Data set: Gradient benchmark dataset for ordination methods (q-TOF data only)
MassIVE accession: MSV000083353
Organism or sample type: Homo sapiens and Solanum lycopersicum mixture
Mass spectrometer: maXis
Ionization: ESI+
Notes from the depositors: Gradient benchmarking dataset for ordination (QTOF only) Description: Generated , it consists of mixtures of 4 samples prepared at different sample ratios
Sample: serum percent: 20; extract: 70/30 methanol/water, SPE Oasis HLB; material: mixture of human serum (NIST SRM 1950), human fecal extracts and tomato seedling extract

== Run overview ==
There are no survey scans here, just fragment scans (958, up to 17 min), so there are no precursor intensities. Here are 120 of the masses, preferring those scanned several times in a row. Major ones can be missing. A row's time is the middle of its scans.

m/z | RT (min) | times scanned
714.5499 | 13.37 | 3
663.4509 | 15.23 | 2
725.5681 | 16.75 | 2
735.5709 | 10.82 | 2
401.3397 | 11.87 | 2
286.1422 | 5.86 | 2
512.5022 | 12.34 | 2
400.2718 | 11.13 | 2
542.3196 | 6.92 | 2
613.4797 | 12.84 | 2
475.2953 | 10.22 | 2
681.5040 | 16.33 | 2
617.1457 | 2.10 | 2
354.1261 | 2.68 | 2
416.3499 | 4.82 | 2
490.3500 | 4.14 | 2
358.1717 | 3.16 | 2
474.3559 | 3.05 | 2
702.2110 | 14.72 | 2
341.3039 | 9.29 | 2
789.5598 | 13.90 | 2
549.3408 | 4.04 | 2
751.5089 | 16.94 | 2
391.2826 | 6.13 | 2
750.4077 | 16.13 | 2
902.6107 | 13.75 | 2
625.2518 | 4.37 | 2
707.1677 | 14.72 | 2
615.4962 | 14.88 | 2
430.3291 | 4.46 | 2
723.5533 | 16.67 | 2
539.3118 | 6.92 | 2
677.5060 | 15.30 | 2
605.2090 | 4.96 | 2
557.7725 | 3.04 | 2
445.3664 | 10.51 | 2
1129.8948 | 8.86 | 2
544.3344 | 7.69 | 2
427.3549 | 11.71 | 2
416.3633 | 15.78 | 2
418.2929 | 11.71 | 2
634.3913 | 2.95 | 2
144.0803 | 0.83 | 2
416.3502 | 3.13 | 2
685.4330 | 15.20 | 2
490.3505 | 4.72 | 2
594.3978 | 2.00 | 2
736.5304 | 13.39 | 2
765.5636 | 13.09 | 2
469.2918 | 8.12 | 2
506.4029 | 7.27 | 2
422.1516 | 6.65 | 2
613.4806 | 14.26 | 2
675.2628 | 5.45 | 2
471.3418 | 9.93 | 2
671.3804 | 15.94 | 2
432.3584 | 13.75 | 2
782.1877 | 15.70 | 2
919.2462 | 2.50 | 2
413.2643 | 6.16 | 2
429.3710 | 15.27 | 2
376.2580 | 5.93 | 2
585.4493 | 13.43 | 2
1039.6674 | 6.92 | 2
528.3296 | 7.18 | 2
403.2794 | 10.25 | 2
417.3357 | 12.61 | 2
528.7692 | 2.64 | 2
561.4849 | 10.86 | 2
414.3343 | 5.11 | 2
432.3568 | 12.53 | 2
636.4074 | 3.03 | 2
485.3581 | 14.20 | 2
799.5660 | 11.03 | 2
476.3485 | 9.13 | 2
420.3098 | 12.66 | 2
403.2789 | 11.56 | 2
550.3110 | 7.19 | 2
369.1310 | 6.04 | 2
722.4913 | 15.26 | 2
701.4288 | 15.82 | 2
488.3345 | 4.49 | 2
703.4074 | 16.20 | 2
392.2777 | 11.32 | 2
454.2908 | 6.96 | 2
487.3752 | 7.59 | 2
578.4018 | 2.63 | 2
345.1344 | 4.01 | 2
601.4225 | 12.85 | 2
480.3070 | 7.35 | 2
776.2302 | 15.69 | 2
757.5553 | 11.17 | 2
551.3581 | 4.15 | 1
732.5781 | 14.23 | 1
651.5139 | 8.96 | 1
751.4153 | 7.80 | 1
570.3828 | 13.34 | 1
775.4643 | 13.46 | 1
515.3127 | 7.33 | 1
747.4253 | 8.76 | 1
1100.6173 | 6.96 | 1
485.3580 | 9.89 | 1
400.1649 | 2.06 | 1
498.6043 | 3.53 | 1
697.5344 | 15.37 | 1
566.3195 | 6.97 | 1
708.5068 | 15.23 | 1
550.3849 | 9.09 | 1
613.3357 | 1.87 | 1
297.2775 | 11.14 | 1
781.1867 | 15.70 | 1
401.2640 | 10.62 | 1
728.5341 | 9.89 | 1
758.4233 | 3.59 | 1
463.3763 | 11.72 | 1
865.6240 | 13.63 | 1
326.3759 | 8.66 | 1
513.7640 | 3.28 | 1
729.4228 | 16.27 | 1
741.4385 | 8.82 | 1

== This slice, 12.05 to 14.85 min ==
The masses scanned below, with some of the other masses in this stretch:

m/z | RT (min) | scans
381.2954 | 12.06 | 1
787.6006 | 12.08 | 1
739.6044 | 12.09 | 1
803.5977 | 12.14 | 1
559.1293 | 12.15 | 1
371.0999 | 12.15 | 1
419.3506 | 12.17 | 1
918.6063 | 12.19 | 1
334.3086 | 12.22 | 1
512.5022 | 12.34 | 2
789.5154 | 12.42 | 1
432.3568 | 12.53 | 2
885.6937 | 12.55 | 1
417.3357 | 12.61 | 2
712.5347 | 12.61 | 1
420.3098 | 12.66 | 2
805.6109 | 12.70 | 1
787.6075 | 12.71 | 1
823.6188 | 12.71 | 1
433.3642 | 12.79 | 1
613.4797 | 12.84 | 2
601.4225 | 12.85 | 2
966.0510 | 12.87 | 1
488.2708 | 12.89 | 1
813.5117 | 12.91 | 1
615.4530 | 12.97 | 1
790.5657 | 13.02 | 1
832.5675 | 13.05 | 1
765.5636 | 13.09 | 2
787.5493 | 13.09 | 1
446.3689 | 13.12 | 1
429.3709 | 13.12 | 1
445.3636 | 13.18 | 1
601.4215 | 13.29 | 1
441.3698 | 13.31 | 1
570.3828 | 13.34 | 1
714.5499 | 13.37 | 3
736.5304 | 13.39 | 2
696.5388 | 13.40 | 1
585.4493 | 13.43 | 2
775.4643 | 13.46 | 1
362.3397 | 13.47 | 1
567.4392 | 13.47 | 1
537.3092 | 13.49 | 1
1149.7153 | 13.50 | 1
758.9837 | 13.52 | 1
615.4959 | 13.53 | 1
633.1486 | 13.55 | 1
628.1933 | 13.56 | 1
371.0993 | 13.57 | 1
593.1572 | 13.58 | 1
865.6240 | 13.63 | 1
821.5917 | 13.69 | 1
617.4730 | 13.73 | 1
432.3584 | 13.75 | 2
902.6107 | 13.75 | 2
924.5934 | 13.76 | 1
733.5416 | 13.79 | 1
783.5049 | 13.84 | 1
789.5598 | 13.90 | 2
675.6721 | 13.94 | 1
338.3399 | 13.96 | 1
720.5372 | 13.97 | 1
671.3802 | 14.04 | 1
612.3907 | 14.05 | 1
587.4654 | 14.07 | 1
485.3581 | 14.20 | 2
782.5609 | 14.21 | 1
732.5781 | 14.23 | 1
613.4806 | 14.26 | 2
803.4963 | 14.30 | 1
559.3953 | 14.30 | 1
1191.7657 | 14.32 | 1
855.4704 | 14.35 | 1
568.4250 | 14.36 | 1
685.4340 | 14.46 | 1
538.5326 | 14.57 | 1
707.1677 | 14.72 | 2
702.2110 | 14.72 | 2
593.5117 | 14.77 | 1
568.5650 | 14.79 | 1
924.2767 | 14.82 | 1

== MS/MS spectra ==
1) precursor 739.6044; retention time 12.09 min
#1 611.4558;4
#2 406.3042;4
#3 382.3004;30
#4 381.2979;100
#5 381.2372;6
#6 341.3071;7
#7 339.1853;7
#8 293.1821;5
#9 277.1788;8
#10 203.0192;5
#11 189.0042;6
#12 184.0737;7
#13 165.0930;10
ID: Tentative composition C42H84NaO8+. This scan alone may not settle the call.
Peaks: 277.1788 = C17H25O3+

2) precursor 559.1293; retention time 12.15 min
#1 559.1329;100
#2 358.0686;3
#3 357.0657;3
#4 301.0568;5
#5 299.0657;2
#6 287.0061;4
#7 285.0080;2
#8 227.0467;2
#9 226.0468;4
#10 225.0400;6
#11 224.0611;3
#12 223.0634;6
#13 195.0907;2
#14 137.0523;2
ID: Reads as siloxane background ion. This scan alone may not settle the call.

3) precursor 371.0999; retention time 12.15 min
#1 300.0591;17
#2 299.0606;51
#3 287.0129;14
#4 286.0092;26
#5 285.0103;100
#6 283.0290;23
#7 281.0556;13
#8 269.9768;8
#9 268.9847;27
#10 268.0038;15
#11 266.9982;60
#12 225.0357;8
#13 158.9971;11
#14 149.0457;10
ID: Reads as siloxane background ion.

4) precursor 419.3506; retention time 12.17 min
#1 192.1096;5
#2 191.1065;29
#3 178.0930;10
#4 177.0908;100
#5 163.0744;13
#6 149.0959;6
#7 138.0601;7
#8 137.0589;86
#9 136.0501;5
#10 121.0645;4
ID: [M+H]+ of C27H46O3; a weak lead is Cc1cc(O)cc2c1OC(C)(CCCC(C)CCCC(C)CCCC(C)CO)CC2 or something close to it. Class: Prenol lipids.
Peaks: 191.1065 = C12H15O2+; 177.0908 = C11H13O2+; 163.0744 = C10H11O2+; 149.0959 = C10H13O+; 137.0589 = C8H9O2+; 121.0645 = C8H9O+
Ranked candidates for C27H46O3 [M+H]+: Cc1cc(O)cc2c1OC(C)(CCCC(C)CCCC(C)CCCC(C)CO)CC2 (0.49); other (0.51)

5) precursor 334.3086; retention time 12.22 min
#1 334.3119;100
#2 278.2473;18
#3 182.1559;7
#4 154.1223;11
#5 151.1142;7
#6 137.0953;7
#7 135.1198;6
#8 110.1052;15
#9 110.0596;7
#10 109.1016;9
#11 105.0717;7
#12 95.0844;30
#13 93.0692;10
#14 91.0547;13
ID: Precursor loses C4H8 to 278.2473. Small ions: 154.1223 C9H16NO+, 109.1016 C8H13+, 95.0844 C7H11+, 93.0692 C7H9+, 91.0547 C7H7+. Possible markers: 91.0547 (benzyl or tropylium).

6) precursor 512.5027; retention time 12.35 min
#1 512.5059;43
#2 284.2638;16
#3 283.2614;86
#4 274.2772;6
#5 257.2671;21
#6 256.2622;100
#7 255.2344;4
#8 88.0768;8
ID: Tentative composition C32H66NO3+. This scan alone may not settle the call.
Peaks: 512.5059 = precursor; 283.2614 = C18H35O2+; 256.2622 = C16H34NO+

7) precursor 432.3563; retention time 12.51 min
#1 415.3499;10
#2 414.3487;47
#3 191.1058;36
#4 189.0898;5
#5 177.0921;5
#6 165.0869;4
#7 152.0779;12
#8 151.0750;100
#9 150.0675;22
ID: Formula only (level 4): C26H45N3O2, [M+H]+.
Peaks: 414.3487 = C26H44N3O+ (H2O lost); 191.1058 = C12H15O2+; 189.0898 = C12H13O2+; 151.0750 = C9H11O2+; 150.0675 = C9H10O2+•

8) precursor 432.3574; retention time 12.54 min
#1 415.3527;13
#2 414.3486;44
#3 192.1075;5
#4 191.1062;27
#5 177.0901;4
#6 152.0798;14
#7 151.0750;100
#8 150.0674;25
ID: Candidate ion formulas, none certain: C26H46N3O2+ 0.83. If right, neutral C26H45N3O2, [M+H]+. Assuming C26H46N3O2+: assigned product ions: 414.3486 C26H44N3O+, 191.1062 C12H15O2+, 177.0901 C11H13O2+, 151.0750 C9H11O2+. Precursor loses H2O to 414.3486.

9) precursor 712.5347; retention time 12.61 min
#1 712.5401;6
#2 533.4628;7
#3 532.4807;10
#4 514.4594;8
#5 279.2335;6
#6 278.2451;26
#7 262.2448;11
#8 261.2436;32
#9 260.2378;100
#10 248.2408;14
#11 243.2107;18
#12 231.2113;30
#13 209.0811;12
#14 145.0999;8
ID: Ion C40H74NO9+, likely [M+H]+ of C40H73NO9; structure open.
Peaks: 712.5401 = precursor; 514.4594 = C34H60NO2+; 260.2378 = C18H30N+; 243.2107 = C18H27+; 231.2113 = C17H27+; 209.0811 = C11H13O4+; 145.0999 = C11H13+

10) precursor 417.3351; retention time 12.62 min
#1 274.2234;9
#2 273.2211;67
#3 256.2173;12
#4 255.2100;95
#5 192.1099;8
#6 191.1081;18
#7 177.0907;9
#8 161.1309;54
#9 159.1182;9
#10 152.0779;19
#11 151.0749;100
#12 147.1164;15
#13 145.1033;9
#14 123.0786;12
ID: [M+H]+ of C27H44O3; a weak lead is Tigogenin, CC1CCC2(OC1)OC1CC3C4CCC5CC(O)CCC5(C)C4CCC3(C)C1C2C or something close to it. This scan alone may not settle the call.
Peaks: 273.2211 = C19H29O+; 256.2173 = C19H28+•; 255.2100 = C19H27+; 177.0907 = C11H13O2+; 151.0749 = C9H11O2+; 147.1164 = C11H15+
Ranked candidates for C27H44O3 [M+H]+: Tigogenin, CC1CCC2(OC1)OC1CC3C4CCC5CC(O)CCC5(C)C4CCC3(C)C1C2C (0.27); CC1CCC2(OC1)OC1CC3C4CCC5CCC(O)CC5(C)C4CCC3(C)C1C2C (0.15); CC1CCC2(OC1)OC1CC3C4CCC5CCCCC5(C)C4CC(O)C3(C)C1C2C (0.05); CC1=C(CCC(C)CO)OC2CC3C4CCC5CC(O)CCC5(C)C4CCC3(C)C12 (0.04); other (0.49)

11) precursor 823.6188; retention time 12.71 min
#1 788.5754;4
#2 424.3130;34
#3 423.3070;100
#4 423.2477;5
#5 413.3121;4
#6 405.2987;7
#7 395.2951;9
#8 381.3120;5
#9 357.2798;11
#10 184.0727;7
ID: Tentative composition C46H88NaO10+.
Peaks: 405.2987 = C25H41O4+; 395.2951 = C27H39O2+; 357.2798 = C24H37O2+

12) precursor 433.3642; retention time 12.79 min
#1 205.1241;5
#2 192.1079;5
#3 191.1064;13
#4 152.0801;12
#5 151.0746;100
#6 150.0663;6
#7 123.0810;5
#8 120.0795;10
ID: Candidate ion formulas, none certain: C28H49O3+ 0.53. If right, neutral C28H48O3, [M+H]+. Assuming C28H49O3+: fragments: 191.1064 C12H15O2+, 151.0746 C9H11O2+, 123.0810 C8H11O+.

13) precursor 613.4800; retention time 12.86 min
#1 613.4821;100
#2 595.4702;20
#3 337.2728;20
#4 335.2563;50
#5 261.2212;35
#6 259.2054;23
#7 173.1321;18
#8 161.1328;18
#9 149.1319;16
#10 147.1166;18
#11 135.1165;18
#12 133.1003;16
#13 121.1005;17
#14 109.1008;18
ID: Ion C39H65O5+, likely [M+H]+ of C39H64O5; structure open. Class: Glycerolipids.
Peaks: 613.4821 = precursor; 595.4702 = C39H63O4+ (H2O lost); 337.2728 = C21H37O3+; 335.2563 = C21H35O3+; 261.2212 = C18H29O+; 259.2054 = C18H27O+; 173.1321 = C13H17+; 161.1328 = C12H17+; 149.1319 = C11H17+; 147.1166 = C11H15+; 135.1165 = C10H15+; 133.1003 = C10H13+; 121.1005 = C9H13+; 109.1008 = C8H13+

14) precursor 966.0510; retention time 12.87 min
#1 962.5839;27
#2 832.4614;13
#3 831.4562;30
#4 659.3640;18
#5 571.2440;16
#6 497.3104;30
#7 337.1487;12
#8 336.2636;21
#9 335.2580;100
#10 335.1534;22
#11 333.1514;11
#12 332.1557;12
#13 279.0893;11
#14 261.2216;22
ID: Unassigned.

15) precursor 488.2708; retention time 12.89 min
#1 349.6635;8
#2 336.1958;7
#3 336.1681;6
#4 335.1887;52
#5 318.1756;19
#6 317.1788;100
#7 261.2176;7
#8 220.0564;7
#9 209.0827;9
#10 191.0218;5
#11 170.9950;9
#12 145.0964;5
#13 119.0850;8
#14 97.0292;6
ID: Small ions: 145.0964 C6H13N2O2+, 119.0850 C9H11+.

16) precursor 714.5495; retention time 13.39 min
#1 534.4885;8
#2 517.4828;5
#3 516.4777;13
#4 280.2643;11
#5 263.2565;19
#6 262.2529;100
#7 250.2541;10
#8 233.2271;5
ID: Ion C40H76NO9+, likely [M+H]+ of C40H75NO9; structure open. Class: Sphingolipids.
Peaks: 534.4885 = C34H64NO3+; 516.4777 = C34H62NO2+; 262.2529 = C18H32N+

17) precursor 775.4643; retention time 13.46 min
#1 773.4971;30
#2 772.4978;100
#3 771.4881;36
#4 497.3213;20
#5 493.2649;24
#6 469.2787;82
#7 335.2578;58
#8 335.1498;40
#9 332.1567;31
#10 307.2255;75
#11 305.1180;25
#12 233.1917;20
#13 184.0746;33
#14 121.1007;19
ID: Small ions: 121.1007 C9H13+.

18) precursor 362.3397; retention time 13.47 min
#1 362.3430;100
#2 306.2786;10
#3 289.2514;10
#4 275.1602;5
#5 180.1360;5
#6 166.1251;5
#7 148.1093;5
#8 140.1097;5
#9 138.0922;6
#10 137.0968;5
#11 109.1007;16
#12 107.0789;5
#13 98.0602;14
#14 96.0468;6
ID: Composition C24H44NO+; not identified further.

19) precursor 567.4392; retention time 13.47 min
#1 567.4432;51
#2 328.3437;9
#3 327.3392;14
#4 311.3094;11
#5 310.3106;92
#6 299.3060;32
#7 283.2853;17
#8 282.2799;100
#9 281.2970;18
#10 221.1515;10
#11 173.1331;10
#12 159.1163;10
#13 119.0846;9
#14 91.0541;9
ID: Small ions: 159.1163 C12H15+, 119.0846 C9H11+, 91.0541 C7H7+.

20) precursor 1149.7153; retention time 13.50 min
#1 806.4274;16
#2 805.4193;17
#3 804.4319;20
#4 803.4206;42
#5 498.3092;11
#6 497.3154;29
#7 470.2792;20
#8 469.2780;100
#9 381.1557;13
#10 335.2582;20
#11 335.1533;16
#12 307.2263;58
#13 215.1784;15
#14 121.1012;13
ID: Small ions: 121.1012 C9H13+.

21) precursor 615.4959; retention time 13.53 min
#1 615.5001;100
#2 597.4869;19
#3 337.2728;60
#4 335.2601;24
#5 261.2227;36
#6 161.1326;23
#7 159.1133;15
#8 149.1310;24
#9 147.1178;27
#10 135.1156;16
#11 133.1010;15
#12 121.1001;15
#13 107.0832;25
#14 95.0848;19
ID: Tentative composition C39H67O5+.

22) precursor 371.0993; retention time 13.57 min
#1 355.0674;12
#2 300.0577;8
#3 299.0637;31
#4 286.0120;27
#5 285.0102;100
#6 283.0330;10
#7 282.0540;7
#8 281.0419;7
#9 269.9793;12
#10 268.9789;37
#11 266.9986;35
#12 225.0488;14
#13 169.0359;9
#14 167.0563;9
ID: Reads as siloxane background ion.

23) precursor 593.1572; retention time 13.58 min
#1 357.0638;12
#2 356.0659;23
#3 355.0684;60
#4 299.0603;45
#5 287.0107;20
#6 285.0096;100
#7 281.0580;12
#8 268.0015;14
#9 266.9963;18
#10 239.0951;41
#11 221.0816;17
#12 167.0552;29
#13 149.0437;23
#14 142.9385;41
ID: Reads as siloxane background ion.

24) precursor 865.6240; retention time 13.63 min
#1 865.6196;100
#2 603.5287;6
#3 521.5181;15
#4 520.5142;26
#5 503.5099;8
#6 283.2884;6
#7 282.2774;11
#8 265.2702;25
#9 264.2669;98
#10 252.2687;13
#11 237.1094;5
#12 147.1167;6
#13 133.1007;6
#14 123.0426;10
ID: Small ions: 147.1167 C11H15+, 133.1007 C10H13+.

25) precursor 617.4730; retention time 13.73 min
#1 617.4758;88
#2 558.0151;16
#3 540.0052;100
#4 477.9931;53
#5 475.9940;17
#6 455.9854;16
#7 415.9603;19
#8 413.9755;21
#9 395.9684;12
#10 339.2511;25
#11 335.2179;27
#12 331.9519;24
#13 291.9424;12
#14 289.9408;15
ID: Tentative composition C36H66NaO6+. This scan alone may not settle the call. Some main peaks are unassigned, so the spectrum may be mixed.

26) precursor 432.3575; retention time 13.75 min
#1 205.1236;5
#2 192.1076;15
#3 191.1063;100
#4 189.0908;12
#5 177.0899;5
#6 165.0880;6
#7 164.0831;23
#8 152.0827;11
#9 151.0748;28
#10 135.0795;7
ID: Candidate ion formulas, none certain: C24H51NO3P+ 0.13.

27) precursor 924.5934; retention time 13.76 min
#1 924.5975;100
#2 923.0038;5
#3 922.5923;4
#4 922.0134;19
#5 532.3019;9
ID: Tentative composition C50H87NO12P+. This scan alone may not settle the call.

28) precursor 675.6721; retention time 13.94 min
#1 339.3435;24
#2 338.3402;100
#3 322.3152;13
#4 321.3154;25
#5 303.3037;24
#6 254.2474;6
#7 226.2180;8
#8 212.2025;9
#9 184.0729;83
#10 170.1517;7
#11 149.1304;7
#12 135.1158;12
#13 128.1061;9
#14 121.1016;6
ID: Possibly a dimer of the ion at 338.3402. Small ions: 135.1158 C10H15+, 121.1016 C9H13+.

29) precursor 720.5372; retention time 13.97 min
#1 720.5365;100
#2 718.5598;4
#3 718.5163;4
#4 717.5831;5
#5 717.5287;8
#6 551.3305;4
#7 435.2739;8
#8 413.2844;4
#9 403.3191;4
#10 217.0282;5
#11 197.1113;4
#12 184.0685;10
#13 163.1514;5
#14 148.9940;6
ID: Composition C40H75NNaO8+; not identified further. Another ion of the same compound would help confirm this.

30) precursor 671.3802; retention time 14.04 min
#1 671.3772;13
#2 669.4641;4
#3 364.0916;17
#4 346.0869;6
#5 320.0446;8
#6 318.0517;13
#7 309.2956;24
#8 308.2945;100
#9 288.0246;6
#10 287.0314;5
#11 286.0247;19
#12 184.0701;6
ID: Tentative composition C38H56ClN2O6+.
Peaks: 671.3772 = precursor; 364.0916 = C18H19ClNO5+; 320.0446 = C19H11ClNO2+; 318.0517 = C16H13ClNO4+; 308.2945 = C20H38NO+; 288.0246 = C11H11ClNO6+; 287.0314 = C12H12ClO6+; 286.0247 = C15H9ClNO3+
Ranked candidates for C38H55ClN2O6 [M+H]+: CCCCCCCCC=CCCCCCCCC(=O)NCCOCc1nc(C)c(C(=O)OC)c(-c2ccccc2Cl)c1C(=O)OCC (in silico) (0.21); other (0.79)

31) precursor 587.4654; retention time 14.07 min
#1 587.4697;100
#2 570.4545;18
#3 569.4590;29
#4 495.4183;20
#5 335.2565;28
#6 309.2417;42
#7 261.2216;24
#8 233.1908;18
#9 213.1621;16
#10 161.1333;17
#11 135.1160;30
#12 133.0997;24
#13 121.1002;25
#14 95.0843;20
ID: Small ions: 135.1160 C10H15+, 121.1002 C9H13+.

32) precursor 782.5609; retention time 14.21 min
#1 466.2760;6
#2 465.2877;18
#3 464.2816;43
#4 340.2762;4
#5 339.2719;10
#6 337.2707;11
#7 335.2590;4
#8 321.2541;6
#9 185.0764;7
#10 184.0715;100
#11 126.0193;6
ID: Tentative composition C44H81NO8P+. Class: Glycerophospholipids. This scan alone may not settle the call.
Peaks: 321.2541 = C17H38O3P+

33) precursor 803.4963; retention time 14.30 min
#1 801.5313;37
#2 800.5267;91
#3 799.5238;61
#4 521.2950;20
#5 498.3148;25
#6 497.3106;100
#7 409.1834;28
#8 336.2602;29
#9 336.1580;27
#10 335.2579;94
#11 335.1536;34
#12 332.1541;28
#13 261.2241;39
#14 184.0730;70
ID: Unknown.

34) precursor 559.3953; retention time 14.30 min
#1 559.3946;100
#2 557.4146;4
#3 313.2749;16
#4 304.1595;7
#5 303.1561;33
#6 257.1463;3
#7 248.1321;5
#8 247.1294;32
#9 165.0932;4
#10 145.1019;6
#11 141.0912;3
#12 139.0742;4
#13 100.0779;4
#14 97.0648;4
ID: Tentative composition C32H56NaO6+.
Peaks: 559.3946 = precursor; 303.1561 = C16H24NaO4+; 247.1294 = C13H20NaO3+; 141.0912 = C8H13O2+; 139.0742 = C8H11O2+; 97.0648 = C6H9O+

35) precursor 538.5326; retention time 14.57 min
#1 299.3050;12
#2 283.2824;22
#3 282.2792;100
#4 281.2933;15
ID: [M+H]+ of C34H68N2O2; a weak lead is N-[2-(hexadecanoylamino)ethyl]hexadecanamide, CCCCCCCCCCCCCCCC(=O)NCCNC(=O)CCCCCCCCCCCCCCC or something close to it. What was isolated is the M+1 isotope of that ion.

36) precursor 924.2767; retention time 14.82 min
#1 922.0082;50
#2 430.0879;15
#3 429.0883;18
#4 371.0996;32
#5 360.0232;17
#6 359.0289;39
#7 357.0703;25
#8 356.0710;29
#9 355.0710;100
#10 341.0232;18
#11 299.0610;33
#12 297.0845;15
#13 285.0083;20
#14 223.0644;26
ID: Reads as siloxane background ion. This scan alone may not settle the call.

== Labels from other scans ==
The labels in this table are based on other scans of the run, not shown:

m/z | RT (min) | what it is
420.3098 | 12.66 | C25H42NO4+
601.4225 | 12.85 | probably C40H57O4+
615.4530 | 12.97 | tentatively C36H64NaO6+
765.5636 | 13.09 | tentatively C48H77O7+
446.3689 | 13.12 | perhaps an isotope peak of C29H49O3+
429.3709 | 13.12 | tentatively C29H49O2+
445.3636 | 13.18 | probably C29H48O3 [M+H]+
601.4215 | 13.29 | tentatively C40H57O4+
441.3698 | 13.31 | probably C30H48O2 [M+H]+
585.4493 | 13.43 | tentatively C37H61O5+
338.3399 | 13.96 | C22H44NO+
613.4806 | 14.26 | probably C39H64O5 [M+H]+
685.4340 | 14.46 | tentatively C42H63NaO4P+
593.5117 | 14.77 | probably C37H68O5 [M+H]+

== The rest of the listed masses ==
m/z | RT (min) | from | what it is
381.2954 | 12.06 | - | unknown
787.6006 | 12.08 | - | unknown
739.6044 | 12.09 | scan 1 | tentatively C42H84NaO8+
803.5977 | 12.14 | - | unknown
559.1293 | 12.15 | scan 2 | probably a siloxane background ion
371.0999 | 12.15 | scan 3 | probably a siloxane background ion
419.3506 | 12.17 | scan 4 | tentatively Cc1cc(O)cc2c1OC(C)(CCCC(C)CCCC(C)CCCC(C)CO)CC2 or an isomer, C27H46O3 [M+H]+
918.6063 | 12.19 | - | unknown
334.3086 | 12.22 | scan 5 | unknown
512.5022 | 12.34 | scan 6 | tentatively C32H66NO3+
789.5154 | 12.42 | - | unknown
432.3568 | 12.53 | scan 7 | probably C26H45N3O2 [M+H]+
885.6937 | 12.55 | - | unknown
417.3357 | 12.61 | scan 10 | tentatively Tigogenin or an isomer, C27H44O3 [M+H]+
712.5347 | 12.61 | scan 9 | probably C40H73NO9 [M+H]+
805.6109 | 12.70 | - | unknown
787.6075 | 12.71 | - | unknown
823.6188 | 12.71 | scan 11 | tentatively C46H88NaO10+
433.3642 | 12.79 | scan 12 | unknown
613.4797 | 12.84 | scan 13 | probably C39H64O5 [M+H]+
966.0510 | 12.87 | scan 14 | unknown
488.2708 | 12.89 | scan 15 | unknown
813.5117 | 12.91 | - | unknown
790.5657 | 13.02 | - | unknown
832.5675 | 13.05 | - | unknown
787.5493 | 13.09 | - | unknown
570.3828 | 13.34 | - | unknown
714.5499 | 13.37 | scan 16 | probably C40H75NO9 [M+H]+
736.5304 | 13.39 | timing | probably [M+Na]+ of the molecule that gives 714.5499 (C40H75NO9)
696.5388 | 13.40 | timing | probably [M+H-H2O]+ of the molecule that gives 714.5499 (C40H75NO9)
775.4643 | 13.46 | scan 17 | unknown
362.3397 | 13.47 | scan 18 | probably C24H44NO+
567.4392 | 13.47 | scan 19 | unknown
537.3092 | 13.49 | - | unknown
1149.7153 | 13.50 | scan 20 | unknown
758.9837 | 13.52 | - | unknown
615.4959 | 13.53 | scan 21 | tentatively C39H67O5+
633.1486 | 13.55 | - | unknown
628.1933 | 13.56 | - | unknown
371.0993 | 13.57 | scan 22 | probably a siloxane background ion
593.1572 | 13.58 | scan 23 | probably a siloxane background ion
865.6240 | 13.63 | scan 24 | unknown
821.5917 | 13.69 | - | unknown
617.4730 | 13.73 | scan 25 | tentatively C36H66NaO6+ (the spectrum may be mixed)
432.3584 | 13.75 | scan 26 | unknown
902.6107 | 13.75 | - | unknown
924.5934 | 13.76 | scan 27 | tentatively C50H87NO12P+
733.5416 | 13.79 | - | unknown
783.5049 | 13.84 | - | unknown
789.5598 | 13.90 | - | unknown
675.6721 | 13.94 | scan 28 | unknown
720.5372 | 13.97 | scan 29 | probably C40H75NNaO8+
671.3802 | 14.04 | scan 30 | tentatively C38H56ClN2O6+
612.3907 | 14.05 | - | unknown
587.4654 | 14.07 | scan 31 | unknown
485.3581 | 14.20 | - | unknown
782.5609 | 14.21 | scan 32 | tentatively C44H81NO8P+
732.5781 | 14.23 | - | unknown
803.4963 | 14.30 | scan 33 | unknown
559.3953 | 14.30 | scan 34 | tentatively C32H56NaO6+
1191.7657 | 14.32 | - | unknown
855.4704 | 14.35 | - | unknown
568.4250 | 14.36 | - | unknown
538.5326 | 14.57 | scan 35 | perhaps an isotope peak of C34H69N2O2+
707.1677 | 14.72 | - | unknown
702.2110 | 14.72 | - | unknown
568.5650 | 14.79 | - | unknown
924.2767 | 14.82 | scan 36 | probably a siloxane background ion

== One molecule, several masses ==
- At 13.37 min, 3 masses probably come from one molecule, C40H75NO9: 714.5499 [M+H]+, 736.5304 [M+Na]+ and 696.5388 [M+H-H2O]+.